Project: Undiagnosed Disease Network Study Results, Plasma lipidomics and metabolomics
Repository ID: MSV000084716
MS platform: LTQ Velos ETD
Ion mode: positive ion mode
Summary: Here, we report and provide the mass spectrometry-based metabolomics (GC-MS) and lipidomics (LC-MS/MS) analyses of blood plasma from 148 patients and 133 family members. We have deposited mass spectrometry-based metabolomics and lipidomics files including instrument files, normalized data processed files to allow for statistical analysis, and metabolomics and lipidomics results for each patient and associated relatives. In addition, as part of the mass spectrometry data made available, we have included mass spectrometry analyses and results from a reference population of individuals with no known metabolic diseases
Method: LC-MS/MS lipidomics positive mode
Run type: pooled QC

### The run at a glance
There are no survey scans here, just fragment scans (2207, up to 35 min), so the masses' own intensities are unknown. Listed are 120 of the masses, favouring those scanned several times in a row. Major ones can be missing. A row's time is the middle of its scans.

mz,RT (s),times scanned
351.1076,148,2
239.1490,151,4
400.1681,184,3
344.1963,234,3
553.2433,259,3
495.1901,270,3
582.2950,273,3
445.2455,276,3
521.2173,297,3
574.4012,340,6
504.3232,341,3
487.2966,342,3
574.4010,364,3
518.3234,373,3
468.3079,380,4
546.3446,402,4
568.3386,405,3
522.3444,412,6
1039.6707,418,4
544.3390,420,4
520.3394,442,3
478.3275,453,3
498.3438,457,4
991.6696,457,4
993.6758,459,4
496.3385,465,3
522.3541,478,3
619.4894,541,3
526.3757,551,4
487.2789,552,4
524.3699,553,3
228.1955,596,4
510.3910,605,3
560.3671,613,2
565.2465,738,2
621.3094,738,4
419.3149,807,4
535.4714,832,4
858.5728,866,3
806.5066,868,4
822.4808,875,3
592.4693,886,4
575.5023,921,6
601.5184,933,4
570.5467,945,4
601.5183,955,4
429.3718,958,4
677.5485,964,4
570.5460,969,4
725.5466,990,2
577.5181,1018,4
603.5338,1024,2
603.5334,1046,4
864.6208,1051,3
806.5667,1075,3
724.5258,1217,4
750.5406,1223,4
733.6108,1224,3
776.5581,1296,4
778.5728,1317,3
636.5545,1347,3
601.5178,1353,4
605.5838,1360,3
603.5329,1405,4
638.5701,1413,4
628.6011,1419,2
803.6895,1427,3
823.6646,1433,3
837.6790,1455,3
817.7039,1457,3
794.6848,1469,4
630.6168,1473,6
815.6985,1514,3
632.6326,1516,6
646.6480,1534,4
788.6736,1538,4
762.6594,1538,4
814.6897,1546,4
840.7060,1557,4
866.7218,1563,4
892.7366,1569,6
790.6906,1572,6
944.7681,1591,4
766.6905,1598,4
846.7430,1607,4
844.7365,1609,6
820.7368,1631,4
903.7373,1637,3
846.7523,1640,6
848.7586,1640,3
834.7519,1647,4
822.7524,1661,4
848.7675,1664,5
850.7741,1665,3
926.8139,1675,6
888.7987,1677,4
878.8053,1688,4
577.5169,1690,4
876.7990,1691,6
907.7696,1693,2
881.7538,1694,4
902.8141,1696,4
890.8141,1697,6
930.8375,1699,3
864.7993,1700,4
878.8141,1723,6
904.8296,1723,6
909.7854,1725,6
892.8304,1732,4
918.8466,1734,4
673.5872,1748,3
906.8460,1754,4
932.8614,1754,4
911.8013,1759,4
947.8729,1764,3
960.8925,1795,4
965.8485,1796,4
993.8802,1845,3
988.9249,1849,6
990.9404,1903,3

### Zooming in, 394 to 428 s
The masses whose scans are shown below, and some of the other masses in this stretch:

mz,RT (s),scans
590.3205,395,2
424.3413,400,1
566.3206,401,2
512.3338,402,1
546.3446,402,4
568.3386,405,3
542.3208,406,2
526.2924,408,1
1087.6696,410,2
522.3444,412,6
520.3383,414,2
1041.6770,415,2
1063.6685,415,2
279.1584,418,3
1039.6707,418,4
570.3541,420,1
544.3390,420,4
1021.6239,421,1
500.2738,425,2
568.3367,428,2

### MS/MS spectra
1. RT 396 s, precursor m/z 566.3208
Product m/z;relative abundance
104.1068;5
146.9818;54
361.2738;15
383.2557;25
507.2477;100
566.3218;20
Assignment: Probably LPC 20:4, C28H50NO7P, as [M+Na]+. Confidence 0.85.
Assigned peaks: 566.3218: C28H50NNaO7P+ (precursor); 507.2477: C25H41NaO7P+ loss of C3H9N; 361.2738: C23H37O3+; 146.9818: C2H5NaO4P+; 104.1068: C5H14NO+

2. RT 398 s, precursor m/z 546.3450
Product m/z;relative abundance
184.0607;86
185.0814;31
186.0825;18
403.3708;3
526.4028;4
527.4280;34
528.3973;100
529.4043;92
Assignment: Best ion formula, uncertain: C28H51NO7P+. The selected precursor is its M+2 isotope peak.

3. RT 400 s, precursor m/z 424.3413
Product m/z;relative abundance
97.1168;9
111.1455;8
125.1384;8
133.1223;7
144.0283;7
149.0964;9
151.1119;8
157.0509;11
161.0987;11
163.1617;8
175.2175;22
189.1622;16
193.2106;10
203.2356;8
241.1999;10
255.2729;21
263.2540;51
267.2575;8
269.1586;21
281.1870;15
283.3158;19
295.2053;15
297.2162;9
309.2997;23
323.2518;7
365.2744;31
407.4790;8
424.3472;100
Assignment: Low-mass fragments fit 157.0509 C8H5N4+, 151.1119 C10H15O+, 149.0964 C10H13O+, 133.1223 C7H17O2+. No formula scored well. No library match.

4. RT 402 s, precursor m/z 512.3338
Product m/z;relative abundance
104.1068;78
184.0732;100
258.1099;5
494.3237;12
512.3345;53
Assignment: A weak lead: LPC 16:0;O, C24H50NO8P, [M+H]+. Confidence 0.99.
Assigned peaks: 512.3345: C24H51NO8P+ (precursor); 494.3237: C24H49NO7P+ loss of H2O; 258.1099: C8H21NO6P+; 184.0732: C5H15NO4P+; 104.1068: C5H14NO+

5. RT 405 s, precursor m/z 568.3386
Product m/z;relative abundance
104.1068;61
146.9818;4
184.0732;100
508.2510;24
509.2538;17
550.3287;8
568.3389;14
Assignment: A weak lead: LPC 22:6, C30H50NO7P, [M+H]+. Confidence 0.56.
Assigned peaks: 568.3389: C30H51NO7P+ (precursor); 550.3287: C30H49NO6P+ loss of H2O; 184.0732: C5H15NO4P+; 104.1068: C5H14NO+

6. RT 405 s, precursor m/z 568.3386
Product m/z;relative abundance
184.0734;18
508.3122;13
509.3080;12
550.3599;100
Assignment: Best ion formula, uncertain: C30H51NO7P+. Much of the strong signal is not assigned to this ion.

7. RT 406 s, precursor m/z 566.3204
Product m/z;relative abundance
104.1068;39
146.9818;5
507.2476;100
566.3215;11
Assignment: Probably LPC 20:4, C28H50NO7P, as [M+Na]+. Confidence 0.89.
Assigned peaks: 566.3215: C28H50NNaO7P+ (precursor); 507.2476: C25H41NaO7P+ loss of C3H9N; 146.9818: C2H5NaO4P+; 104.1068: C5H14NO+

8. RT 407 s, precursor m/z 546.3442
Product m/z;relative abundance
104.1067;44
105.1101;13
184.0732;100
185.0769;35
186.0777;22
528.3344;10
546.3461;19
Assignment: Precursor loses H2O to 528.3344. Low-mass fragments fit 104.1067 C5H14NO+. No formula scored well. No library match.

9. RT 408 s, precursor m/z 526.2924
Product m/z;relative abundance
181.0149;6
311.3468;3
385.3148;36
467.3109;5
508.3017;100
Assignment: Best ion formula, uncertain: C30H36N7O2+. A better scan would help confirm this. Much of the strong signal is not assigned to this ion.

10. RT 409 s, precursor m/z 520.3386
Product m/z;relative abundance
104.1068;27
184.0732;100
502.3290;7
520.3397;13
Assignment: lysophosphatidylcholine; LPC 18:2; C26H50NO7P; [M+H]+.
Assigned peaks: 520.3397: C26H51NO7P+ (precursor); 502.3290: C26H49NO6P+ loss of H2O; 184.0732: C5H15NO4P+; 104.1068: C5H14NO+

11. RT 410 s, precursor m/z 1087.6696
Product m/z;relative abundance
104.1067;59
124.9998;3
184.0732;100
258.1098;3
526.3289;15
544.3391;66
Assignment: Best ion formula, uncertain: C56H101N2O14P2+. Confidence 0.59.
Assigned peaks: 184.0732: C5H15NO4P+; 104.1067: C5H14NO+

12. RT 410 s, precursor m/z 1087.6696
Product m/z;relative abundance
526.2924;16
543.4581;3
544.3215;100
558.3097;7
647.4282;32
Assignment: Ion formula C56H101N2O14P2+; adduct and structure open. A better scan would help confirm this. Much of the strong signal is not assigned to this ion.

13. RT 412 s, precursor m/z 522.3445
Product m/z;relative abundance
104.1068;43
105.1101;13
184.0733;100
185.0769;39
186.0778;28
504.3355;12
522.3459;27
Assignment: Precursor loses H2O to 504.3355. Low-mass fragments fit 104.1068 C5H14NO+. No formula scored well. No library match.

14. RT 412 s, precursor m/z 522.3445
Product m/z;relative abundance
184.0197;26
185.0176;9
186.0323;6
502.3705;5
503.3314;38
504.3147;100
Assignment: Best ion formula, uncertain: C26H51NO7P+. The selected precursor is its M+2 isotope peak.

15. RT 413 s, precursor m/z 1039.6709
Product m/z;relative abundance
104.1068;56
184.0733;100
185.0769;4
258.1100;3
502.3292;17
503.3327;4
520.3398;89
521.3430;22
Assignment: Comes out with scan 10, and together they fit one molecule, C26H50NO7P, as [M+H]+ there and [2M+H]+ here. The ion is then C52H101N2O14P2+.
Assigned peaks: 502.3292: C26H49NO6P+; 184.0733: C5H15NO4P+; 104.1068: C5H14NO+

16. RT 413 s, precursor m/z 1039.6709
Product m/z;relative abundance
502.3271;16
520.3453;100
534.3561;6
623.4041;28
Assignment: Comes out with scan 10, and together they fit one molecule, C26H50NO7P, as [M+H]+ there and [2M+H]+ here. The ion is then C52H101N2O14P2+.

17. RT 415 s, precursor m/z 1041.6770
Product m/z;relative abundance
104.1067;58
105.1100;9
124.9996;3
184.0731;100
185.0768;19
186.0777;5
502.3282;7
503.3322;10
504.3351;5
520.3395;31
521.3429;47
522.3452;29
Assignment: Best ion formula, uncertain: C52H101N2O14P2+. The selected precursor is its M+2 isotope peak. Confidence 0.78.

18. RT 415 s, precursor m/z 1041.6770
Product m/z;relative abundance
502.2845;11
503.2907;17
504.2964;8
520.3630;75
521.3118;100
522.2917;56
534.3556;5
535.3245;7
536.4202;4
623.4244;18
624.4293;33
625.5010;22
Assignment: Best ion formula, uncertain: C52H101N2O14P2+. The selected precursor is its M+2 isotope peak.

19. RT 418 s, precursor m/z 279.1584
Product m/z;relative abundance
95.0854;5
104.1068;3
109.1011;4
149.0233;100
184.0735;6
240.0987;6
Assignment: Tentatively Dibutyl phthalate, CCCCOC(=O)c1ccccc1C(=O)OCCCC or a related isomer (C16H22O4, [M+H]+). Confidence 0.51. Class: Benzene and substituted derivatives.
Assigned peaks: 149.0233: C8H5O3+; 95.0854: C7H11+

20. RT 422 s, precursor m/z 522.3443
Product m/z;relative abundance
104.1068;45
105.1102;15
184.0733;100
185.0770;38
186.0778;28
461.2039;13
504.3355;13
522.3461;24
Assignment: Precursor loses H2O to 504.3355. Low-mass fragments fit 104.1068 C5H14NO+. No formula scored well. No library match.

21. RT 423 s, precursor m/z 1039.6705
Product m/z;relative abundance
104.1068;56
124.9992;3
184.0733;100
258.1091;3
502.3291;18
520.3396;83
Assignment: This mass peaks at the same time as that of scan 10, and the two masses fit one molecule, C26H50NO7P, as [M+H]+ there and [2M+H]+ here. So this ion is probably C52H101N2O14P2+.
Assigned peaks: 502.3291: C26H49NO6P+; 184.0733: C5H15NO4P+; 104.1068: C5H14NO+

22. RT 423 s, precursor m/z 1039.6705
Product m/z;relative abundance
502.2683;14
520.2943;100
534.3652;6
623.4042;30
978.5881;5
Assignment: This mass peaks at the same time as that of scan 10, and together they fit one molecule, C26H50NO7P, as [M+H]+ there and [2M+H]+ here. So this ion is probably C52H101N2O14P2+.

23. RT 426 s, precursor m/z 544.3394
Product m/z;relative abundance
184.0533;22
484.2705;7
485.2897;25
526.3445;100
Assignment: Ion formula C28H51NO7P+; adduct and structure open. A better scan would help confirm this. Much of the strong signal is not assigned to this ion.

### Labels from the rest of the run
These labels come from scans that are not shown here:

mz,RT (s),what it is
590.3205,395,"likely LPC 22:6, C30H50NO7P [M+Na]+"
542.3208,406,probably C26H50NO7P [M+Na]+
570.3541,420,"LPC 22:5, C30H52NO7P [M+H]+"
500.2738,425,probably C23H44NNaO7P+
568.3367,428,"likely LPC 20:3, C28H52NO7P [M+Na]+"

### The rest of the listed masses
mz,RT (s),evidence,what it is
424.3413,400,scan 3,not assigned
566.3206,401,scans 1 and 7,"likely LPC 20:4, C28H50NO7P [M+Na]+"
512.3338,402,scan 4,"tentatively LPC 16:0;O, C24H50NO8P [M+H]+"
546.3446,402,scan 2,perhaps an isotope peak of C28H51NO7P+
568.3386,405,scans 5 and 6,"tentatively LPC 22:6, C30H50NO7P [M+H]+"
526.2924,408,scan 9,tentatively C30H36N7O2+ (the spectrum may be mixed)
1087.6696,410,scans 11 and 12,tentatively C56H101N2O14P2+
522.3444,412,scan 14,perhaps an isotope peak of C26H51NO7P+
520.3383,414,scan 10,"LPC 18:2, C26H50NO7P [M+H]+"
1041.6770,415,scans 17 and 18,perhaps an isotope peak of C52H101N2O14P2+
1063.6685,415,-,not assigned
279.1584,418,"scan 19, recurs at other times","tentatively Dibutyl phthalate or an isomer, C16H22O4 [M+H]+, usually a lab contaminant (perhaps background, or a peak's tail)"
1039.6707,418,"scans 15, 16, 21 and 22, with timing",probably [2M+H]+ of the molecule that gives 520.3383 (LPC 18:2)
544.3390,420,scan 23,probably C28H51NO7P+ (the spectrum may be mixed)
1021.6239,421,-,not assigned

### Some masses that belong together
- At 414 s, 2 masses probably come from one molecule, LPC 18:2 (C26H50NO7P): 520.3383 [M+H]+ and 1039.6707 [2M+H]+.